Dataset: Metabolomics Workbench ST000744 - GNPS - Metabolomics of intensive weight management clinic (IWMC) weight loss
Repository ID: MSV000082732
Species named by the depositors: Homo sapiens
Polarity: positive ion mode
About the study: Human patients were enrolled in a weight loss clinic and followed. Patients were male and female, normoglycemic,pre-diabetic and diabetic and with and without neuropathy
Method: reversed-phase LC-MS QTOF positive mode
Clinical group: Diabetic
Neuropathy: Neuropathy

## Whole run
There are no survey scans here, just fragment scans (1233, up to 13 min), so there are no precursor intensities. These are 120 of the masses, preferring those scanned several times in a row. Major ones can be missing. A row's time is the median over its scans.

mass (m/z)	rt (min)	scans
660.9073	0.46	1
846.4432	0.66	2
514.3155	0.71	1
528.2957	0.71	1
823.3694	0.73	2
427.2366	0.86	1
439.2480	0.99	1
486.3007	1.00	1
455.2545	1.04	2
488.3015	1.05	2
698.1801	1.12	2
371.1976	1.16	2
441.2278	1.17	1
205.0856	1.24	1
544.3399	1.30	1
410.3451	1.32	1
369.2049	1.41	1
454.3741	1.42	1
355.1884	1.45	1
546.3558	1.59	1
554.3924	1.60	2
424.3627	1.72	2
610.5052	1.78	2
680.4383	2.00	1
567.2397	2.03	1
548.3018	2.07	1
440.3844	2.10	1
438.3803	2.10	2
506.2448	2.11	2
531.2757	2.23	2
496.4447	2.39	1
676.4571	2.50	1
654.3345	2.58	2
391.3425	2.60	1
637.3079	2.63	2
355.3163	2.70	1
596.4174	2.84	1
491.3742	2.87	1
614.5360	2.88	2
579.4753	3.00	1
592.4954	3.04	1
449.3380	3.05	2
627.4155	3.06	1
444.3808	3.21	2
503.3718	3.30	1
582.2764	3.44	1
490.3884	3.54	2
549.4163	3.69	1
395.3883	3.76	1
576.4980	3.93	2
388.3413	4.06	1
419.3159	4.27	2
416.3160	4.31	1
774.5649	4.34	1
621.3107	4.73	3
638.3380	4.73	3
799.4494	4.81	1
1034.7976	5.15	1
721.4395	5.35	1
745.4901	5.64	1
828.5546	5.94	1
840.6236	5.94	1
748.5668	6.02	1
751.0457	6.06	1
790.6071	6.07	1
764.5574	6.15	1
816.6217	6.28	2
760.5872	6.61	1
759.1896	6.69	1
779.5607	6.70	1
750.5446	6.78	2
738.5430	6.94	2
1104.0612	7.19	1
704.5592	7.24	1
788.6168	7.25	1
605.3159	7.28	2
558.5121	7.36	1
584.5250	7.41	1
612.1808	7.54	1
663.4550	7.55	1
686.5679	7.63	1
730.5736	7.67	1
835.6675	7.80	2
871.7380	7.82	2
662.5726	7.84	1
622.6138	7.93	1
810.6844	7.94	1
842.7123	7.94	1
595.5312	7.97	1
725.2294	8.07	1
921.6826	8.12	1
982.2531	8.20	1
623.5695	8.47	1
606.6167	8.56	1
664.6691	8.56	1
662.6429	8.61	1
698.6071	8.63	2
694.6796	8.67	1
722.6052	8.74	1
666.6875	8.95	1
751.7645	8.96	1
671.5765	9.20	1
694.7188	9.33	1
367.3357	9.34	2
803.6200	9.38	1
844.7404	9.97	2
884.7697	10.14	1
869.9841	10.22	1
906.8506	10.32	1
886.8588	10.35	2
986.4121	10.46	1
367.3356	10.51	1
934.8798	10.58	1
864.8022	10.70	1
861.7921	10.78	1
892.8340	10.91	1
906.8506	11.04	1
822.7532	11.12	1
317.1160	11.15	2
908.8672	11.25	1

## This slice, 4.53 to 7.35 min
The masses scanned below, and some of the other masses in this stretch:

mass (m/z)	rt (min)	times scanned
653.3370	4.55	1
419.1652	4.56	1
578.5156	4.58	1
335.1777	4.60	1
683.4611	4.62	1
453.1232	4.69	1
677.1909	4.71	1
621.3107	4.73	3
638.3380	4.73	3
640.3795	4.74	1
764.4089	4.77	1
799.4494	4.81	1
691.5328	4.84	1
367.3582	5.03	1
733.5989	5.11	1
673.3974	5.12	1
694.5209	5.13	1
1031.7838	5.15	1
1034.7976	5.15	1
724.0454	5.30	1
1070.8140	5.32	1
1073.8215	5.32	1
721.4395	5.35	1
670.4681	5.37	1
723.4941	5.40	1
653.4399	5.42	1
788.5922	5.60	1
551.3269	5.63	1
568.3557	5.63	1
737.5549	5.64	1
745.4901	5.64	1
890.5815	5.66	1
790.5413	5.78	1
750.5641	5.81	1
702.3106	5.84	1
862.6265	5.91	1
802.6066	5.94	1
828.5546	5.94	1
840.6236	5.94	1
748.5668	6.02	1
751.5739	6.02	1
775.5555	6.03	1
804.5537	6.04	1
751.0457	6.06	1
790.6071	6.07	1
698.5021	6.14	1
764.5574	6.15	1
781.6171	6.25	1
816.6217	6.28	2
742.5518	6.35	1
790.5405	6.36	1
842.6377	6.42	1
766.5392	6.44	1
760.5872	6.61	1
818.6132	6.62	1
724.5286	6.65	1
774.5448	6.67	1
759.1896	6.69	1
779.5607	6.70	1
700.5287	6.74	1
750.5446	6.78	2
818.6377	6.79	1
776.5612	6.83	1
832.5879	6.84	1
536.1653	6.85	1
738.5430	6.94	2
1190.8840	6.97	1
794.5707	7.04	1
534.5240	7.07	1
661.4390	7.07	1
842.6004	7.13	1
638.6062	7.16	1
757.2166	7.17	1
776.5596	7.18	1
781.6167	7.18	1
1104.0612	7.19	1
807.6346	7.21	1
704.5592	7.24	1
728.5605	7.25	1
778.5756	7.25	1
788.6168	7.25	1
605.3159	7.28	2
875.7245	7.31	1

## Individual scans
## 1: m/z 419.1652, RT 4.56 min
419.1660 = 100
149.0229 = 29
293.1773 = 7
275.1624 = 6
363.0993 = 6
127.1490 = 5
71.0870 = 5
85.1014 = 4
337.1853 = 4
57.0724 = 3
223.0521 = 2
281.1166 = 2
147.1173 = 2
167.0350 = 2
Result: Small ions: 147.1173 C11H15+, 85.1014 C6H13+. No confident formula. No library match.

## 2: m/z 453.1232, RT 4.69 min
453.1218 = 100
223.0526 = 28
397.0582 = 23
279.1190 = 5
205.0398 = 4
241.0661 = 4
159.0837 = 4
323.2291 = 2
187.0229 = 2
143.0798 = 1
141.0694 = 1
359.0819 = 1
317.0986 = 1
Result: Mass differences fit C4H8 to 397.0582. Ranked ion formulas (unconfirmed): C22H21N4O5S+, score 0.29. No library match.

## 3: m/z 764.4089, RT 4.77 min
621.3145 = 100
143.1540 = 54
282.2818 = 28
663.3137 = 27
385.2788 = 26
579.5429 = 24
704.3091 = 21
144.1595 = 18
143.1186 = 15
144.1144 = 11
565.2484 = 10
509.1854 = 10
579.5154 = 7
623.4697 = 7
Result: Small ions: 143.1540 C8H19N2+, 143.1186 C7H15N2O+. No confident formula. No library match.

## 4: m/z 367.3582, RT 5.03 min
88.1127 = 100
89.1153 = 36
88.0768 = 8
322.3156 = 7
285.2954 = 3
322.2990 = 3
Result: Tentative composition C24H47O2+. Some main peaks are unassigned, so the spectrum may be mixed.

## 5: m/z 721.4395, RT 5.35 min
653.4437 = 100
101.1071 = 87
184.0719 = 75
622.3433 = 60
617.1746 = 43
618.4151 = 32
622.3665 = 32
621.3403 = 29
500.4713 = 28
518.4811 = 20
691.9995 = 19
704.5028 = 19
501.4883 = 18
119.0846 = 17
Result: Small ions: 119.0846 C9H11+, 101.1071 C5H13N2+. No confident formula. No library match.

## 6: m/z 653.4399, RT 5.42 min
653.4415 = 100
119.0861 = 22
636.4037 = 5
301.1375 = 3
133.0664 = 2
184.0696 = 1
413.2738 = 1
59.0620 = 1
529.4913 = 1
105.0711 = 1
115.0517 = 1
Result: Tentative composition C40H61O7+. This ion alone may not settle the call.
Assigned peaks:
119.0861 C9H11+
653.4415 C40H61O7+ precursor

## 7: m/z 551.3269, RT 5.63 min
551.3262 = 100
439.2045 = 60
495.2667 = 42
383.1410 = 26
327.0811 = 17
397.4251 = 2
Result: [M+H]+ of C34H47O4P; best candidate, uncertain: bis(2,4-ditert-butylphenyl) phenyl phosphate, CC(C)(C)c1ccc(OP(=O)(Oc2ccccc2)Oc2ccc(C(C)(C)C)cc2C(C)(C)C)c(C(C)(C)C)c1. Class: Organic phosphoric acids and derivatives.
Assigned peaks:
383.1410 C22H24O4P+ (loss of C12H24)
439.2045 C26H32O4P+ (loss of C8H16)
495.2667 C30H40O4P+ (loss of C4H8)
551.3262 C34H48O4P+ precursor
Candidates for C34H47O4P [M+H]+, with the chance of each:
0.55 bis(2,4-ditert-butylphenyl) phenyl phosphate, CC(C)(C)c1ccc(OP(=O)(Oc2ccccc2)Oc2ccc(C(C)(C)C)cc2C(C)(C)C)c(C(C)(C)C)c1
0.45 other

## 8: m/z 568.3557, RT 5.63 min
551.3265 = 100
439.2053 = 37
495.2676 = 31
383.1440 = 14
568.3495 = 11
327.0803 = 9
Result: Comes out with scan 7, and the two masses fit one molecule, C34H47O4P, as [M+H]+ there and [M+NH4]+ here. The ion is then C34H51NO4P+.
Assigned peaks:
439.2053 C26H32O4P+ (loss of C8H19N)
495.2676 C30H40O4P+ (loss of C4H11N)
551.3265 C34H48O4P+ (loss of NH3)
568.3495 C34H51NO4P+ precursor
Candidates for C34H47O4P [M+NH4]+, with the chance of each:
0.22 bis(2,4-ditert-butylphenyl) phenyl phosphate, CC(C)(C)c1ccc(OP(=O)(Oc2ccccc2)Oc2ccc(C(C)(C)C)cc2C(C)(C)C)c(C(C)(C)C)c1
0.12 CC(C)(C)c1ccc(OP(=O)(Oc2ccc(C(C)(C)C)cc2)Oc2ccc(C(C)(C)C)cc2C(C)(C)C)cc1 (in silico)
0.66 other

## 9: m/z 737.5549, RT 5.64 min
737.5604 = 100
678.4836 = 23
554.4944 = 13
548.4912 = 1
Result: C40H79N2NaO6P+; most likely C40H79N2O6P as [M+Na]+. No structure assigned.
Assigned peaks:
678.4836 C37H70NNaO6P+ (loss of C3H9N)
737.5604 C40H79N2NaO6P+ precursor

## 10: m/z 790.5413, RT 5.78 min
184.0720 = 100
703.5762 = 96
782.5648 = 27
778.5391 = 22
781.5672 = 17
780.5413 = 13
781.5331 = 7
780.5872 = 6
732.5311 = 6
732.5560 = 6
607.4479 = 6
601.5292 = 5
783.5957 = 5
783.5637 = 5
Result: Tentative composition C45H77NO8P+. The call may need more than this one scan.

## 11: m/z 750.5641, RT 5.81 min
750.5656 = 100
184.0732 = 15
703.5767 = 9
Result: C40H81NO9P+; most likely C40H80NO9P as [M+H]+. No structure assigned. Class: Glycerophospholipids.
Assigned peaks:
184.0732 C5H15NO4P+
750.5656 C40H81NO9P+ precursor

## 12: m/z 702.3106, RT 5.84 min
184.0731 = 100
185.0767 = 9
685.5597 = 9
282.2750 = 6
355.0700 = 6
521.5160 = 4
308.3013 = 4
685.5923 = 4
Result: No confident formula. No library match.

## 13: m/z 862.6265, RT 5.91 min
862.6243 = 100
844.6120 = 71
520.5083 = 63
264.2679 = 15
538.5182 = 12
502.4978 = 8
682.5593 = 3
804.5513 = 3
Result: A weak lead: Hex2Cer 34:1;O2, C46H87NO13, [M+H]+.
Assigned peaks:
264.2679 C18H34N+
502.4978 C34H64NO+
520.5083 C34H66NO2+
538.5182 C34H68NO3+
682.5593 C40H76NO7+ (loss of C6H12O6)
844.6120 C46H86NO12+ (loss of H2O)
862.6243 C46H88NO13+ precursor

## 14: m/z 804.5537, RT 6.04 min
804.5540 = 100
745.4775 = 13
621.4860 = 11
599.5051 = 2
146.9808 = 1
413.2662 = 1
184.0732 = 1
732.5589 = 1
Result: C44H80NNaO8P+; most likely C44H80NO8P as [M+Na]+. No structure assigned.
Assigned peaks:
146.9808 C2H5NaO4P+
745.4775 C41H71NaO8P+ (loss of C3H9N)
804.5540 C44H80NNaO8P+ precursor

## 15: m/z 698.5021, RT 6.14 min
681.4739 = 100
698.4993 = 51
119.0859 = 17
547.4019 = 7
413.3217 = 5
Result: Tentative composition C42H68NO7+.
Assigned peaks:
119.0859 C9H11+
681.4739 C42H65O7+ (loss of NH3)
698.4993 C42H68NO7+ precursor
Candidates for C42H64O7 [M+NH4]+, with the chance of each:
0.14 CCCCCCCCCCCCCCCCCC(=O)OCC(O)C1OC(c2ccc(C)c(C)c2)OC2COC(c3ccc(C)c(C)c3)OC21
0.86 other

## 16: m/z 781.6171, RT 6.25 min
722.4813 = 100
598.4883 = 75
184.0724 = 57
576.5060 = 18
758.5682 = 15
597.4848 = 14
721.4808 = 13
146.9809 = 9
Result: The ion is C45H86N2O6P+.

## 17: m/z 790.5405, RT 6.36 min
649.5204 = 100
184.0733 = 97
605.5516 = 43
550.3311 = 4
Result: Tentative composition C45H77NO8P+. Class: Glycerophospholipids.
Assigned peaks:
184.0733 C5H15NO4P+
550.3311 C30H49NO6P+
605.5516 C39H73O4+ (loss of C6H4NO4P)
649.5204 C43H69O4+ (loss of C2H8NO4P)

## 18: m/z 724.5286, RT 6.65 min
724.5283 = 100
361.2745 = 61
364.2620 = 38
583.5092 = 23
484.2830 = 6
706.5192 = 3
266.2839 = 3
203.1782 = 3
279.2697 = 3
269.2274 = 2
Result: A weak lead: PE O-36:5, C41H74NO7P, [M+H]+.
Assigned peaks:
203.1782 C15H23+
266.2839 C18H36N+
361.2745 C23H37O3+
484.2830 C25H43NO6P+
583.5092 C39H67O3+ (loss of C2H8NO4P)
706.5192 C41H73NO6P+ (loss of H2O)
724.5283 C41H75NO7P+ precursor

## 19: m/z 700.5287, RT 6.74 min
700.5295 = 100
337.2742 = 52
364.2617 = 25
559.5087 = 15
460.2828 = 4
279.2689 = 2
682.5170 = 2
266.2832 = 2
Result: A weak lead: PE O-34:3, C39H74NO7P, [M+H]+.
Assigned peaks:
337.2742 C21H37O3+
460.2828 C23H43NO6P+
559.5087 C37H67O3+ (loss of C2H8NO4P)
700.5295 C39H75NO7P+ precursor

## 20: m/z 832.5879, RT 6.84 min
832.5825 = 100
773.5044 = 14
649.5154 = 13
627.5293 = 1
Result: C46H84NNaO8P+; most likely C46H84NO8P as [M+Na]+. No structure assigned. Class: Glycerophospholipids.
Assigned peaks:
773.5044 C43H75NaO8P+ (loss of C3H9N)
832.5825 C46H84NNaO8P+ precursor

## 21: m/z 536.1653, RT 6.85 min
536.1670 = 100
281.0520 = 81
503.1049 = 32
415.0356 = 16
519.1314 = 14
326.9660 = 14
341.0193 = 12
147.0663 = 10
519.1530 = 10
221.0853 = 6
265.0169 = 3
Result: Reads as siloxane background ion.

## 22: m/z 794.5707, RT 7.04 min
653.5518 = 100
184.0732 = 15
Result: Tentative composition C45H81NO8P+. Class: Glycerophospholipids.
Assigned peaks:
184.0732 C5H15NO4P+
653.5518 C43H73O4+ (loss of C2H8NO4P)

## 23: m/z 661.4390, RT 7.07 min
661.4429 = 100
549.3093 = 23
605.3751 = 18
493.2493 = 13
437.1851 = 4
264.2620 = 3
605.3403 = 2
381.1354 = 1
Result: Mass differences fit C4H8 to 605.3751. Ranked ion formulas (unconfirmed): C42H62O4P+, score 0.47. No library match.

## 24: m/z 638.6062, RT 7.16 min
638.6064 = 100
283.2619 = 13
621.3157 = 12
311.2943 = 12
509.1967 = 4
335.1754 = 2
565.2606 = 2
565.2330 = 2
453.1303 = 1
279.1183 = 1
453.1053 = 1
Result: Tentative composition C40H80NO4+.
Assigned peaks:
283.2619 C18H35O2+
311.2943 C20H39O2+
638.6064 C40H80NO4+ precursor

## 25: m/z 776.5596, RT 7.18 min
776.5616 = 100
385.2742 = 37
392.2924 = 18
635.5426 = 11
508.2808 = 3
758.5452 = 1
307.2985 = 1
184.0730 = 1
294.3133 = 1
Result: A weak lead: PE O-40:7, C45H78NO7P, [M+H]+.
Assigned peaks:
385.2742 C25H37O3+
508.2808 C27H43NO6P+
635.5426 C43H71O3+ (loss of C2H8NO4P)
758.5452 C45H77NO6P+ (loss of H2O)
776.5616 C45H79NO7P+ precursor

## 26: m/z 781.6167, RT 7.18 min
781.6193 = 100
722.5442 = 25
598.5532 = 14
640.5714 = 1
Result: C43H87N2NaO6P+; most likely C43H87N2O6P as [M+Na]+. No structure assigned. Class: Sphingolipids.
Assigned peaks:
722.5442 C40H78NNaO6P+ (loss of C3H9N)
781.6193 C43H87N2NaO6P+ precursor

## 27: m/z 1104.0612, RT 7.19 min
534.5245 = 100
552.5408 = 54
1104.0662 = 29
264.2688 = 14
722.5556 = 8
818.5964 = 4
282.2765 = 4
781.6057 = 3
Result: Tentative composition C70H139N2O6+. Some main peaks are unassigned, so the spectrum may be mixed.

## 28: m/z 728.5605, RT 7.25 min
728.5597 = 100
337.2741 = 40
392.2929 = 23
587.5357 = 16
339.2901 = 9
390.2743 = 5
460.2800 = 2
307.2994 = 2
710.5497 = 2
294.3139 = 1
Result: A weak lead: PE O-36:3, C41H78NO7P, [M+H]+.
Assigned peaks:
307.2994 C21H39O+
337.2741 C21H37O3+
339.2901 C21H39O3+
390.2743 C20H41NO4P+
460.2800 C23H43NO6P+
587.5357 C39H71O3+ (loss of C2H8NO4P)
710.5497 C41H77NO6P+ (loss of H2O)
728.5597 C41H79NO7P+ precursor

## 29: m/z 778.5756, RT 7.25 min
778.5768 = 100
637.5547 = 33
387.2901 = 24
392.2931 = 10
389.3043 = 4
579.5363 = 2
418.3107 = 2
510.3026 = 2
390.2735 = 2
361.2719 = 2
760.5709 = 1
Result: A weak lead: PE O-40:6, C45H80NO7P, [M+H]+.
Assigned peaks:
361.2719 C23H37O3+
387.2901 C25H39O3+
389.3043 C25H41O3+
418.3107 C29H40NO+
637.5547 C43H73O3+ (loss of C2H8NO4P)
778.5768 C45H81NO7P+ precursor

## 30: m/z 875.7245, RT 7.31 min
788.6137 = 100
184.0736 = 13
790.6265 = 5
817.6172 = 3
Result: A weak lead: PC 41:1, C49H96NO8P, [M+NH4]+.
Assigned peaks:
184.0736 C5H15NO4P+
788.6137 C44H87NO8P+ (loss of C5H13N)
790.6265 C44H89NO8P+ (loss of C5H11N)

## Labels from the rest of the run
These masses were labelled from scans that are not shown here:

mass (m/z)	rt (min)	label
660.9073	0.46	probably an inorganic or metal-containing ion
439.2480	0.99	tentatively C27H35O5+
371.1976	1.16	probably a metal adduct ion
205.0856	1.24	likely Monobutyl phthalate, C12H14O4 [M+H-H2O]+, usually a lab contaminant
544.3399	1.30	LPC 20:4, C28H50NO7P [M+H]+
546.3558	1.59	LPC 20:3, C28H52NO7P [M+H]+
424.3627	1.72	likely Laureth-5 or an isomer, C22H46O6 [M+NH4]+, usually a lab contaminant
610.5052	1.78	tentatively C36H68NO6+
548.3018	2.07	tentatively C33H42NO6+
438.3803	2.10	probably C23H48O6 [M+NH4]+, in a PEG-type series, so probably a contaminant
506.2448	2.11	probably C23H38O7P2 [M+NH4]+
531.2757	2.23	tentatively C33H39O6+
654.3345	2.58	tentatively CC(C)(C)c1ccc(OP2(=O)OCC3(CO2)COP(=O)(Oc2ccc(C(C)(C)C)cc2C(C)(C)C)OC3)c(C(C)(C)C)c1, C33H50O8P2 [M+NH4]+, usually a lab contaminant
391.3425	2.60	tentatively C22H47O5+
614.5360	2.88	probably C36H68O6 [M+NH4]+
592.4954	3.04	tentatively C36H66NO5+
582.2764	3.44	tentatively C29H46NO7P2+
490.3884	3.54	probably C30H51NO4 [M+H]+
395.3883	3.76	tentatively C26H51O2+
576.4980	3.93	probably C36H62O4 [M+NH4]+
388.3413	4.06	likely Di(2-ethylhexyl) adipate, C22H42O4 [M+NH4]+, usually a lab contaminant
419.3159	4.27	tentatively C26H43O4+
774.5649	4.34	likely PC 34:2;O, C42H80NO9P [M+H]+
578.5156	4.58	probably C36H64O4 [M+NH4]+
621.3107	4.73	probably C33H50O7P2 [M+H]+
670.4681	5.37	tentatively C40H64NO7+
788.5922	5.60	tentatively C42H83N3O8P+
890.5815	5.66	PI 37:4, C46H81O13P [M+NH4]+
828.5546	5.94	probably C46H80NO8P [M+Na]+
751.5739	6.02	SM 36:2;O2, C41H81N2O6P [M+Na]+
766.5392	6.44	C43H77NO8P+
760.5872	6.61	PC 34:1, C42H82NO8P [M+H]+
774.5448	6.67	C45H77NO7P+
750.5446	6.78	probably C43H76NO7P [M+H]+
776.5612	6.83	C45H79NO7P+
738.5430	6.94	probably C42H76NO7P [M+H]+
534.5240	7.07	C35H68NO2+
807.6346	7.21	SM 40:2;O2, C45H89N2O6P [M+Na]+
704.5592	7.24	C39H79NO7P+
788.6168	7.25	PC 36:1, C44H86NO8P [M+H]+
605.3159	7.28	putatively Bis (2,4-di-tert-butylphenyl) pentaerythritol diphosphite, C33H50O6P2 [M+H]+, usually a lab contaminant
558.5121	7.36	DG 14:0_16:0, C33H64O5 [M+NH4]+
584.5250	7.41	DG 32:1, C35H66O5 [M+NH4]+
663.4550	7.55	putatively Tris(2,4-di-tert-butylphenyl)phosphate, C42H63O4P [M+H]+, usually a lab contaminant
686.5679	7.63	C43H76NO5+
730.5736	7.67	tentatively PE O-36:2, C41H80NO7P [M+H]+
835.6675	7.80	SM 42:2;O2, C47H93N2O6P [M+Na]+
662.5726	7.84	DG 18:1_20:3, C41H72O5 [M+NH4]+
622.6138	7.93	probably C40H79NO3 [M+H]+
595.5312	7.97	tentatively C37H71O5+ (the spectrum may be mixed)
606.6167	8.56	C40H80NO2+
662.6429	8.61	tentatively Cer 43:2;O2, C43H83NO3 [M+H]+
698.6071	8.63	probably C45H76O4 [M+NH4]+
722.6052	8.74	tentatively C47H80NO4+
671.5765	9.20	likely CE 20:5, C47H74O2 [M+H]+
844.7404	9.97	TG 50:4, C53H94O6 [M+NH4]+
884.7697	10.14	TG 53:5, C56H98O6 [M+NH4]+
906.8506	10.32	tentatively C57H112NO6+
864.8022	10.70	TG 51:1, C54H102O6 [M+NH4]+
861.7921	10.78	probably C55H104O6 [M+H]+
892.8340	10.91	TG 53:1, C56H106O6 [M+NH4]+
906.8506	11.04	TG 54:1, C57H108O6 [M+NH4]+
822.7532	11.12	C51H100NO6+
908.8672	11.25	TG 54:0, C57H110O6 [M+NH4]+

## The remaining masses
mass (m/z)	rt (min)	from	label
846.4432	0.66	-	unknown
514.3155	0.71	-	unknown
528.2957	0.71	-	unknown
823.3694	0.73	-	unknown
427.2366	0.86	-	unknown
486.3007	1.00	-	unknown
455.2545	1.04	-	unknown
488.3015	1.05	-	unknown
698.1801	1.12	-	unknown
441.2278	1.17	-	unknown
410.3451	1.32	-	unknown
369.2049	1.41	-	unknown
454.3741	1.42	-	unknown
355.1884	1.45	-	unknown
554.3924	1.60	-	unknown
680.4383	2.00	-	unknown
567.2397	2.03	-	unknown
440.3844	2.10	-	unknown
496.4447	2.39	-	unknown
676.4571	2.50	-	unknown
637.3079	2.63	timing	probably [M+H]+ of the molecule that gives 654.3345 (C33H50O8P2), usually a lab contaminant
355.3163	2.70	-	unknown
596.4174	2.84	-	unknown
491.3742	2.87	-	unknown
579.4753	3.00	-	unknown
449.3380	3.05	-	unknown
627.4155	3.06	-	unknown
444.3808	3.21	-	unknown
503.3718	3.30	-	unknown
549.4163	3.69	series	probably a PEG-type polymer or detergent, one of a series 44.026 Da apart in neutral mass
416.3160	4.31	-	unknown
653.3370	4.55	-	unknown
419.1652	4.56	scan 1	unknown
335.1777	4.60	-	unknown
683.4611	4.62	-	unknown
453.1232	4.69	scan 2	unknown
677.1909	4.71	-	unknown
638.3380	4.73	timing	probably [M+NH4]+ of the molecule that gives 621.3107 (C33H50O7P2)
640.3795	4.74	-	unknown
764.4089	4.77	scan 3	unknown
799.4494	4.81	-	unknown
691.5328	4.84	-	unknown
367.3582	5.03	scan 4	tentatively C24H47O2+ (the spectrum may be mixed)
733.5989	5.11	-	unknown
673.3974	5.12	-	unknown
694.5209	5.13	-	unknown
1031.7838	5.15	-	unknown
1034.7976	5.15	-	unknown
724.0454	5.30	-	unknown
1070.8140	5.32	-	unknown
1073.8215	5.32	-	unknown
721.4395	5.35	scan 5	unknown
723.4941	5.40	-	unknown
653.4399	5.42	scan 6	tentatively C40H61O7+
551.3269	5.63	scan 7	tentatively bis(2,4-ditert-butylphenyl) phenyl phosphate, C34H47O4P [M+H]+, usually a lab contaminant
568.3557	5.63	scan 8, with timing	probably [M+NH4]+ of the molecule that gives 551.3269 (tentatively bis(2,4-ditert-butylphenyl) phenyl phosphate), usually a lab contaminant
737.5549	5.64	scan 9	probably C40H79N2O6P [M+Na]+
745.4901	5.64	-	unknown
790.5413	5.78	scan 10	tentatively C45H77NO8P+
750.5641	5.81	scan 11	probably C40H80NO9P [M+H]+
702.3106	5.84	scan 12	unknown
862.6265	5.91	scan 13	tentatively Hex2Cer 34:1;O2, C46H87NO13 [M+H]+
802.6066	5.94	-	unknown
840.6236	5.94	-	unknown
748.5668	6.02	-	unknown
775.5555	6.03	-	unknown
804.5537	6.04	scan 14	probably C44H80NO8P [M+Na]+
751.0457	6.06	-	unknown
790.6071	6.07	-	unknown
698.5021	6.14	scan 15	tentatively C42H68NO7+
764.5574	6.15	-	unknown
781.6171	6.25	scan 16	probably C45H86N2O6P+
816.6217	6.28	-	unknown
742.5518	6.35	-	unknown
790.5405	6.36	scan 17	tentatively C45H77NO8P+
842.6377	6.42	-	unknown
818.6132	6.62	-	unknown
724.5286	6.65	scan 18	tentatively PE O-36:5, C41H74NO7P [M+H]+
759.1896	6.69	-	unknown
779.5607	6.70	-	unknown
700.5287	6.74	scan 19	tentatively PE O-34:3, C39H74NO7P [M+H]+
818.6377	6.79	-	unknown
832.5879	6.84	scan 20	probably C46H84NO8P [M+Na]+
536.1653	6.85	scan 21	probably a siloxane background ion
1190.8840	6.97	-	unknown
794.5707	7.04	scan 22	tentatively C45H81NO8P+
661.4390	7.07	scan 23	unknown
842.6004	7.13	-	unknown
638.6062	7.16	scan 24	tentatively C40H80NO4+
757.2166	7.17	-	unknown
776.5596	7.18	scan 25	tentatively PE O-40:7, C45H78NO7P [M+H]+
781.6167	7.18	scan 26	probably C43H87N2O6P [M+Na]+
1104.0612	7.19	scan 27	tentatively C70H139N2O6+ (the spectrum may be mixed)
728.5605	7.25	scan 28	tentatively PE O-36:3, C41H78NO7P [M+H]+
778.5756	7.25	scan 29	tentatively PE O-40:6, C45H80NO7P [M+H]+
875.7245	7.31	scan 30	tentatively PC 41:1, C49H96NO8P [M+NH4]+
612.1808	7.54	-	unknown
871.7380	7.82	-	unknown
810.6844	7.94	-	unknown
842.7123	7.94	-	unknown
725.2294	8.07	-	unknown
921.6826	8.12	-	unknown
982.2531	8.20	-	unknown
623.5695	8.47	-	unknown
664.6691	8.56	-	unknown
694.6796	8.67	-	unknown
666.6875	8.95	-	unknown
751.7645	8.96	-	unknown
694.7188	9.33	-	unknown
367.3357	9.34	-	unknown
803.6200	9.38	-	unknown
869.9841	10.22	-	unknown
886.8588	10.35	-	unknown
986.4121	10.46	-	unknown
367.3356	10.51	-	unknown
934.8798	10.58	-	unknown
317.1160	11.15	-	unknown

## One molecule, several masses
- At 2.58 min, 2 masses probably come from one molecule, tentatively CC(C)(C)c1ccc(OP2(=O)OCC3(CO2)COP(=O)(Oc2ccc(C(C)(C)C)cc2C(C)(C)C)OC3)c(C(C)(C)C)c1 (C33H50O8P2), usually a lab contaminant: 654.3345 [M+NH4]+ and 637.3079 [M+H]+.
- At 4.73 min, 2 masses probably come from one molecule, C33H50O7P2: 621.3107 [M+H]+ and 638.3380 [M+NH4]+.
- At 5.63 min, 2 masses probably come from one molecule, tentatively bis(2,4-ditert-butylphenyl) phenyl phosphate (C34H47O4P), usually a lab contaminant: 551.3269 [M+H]+ and 568.3557 [M+NH4]+.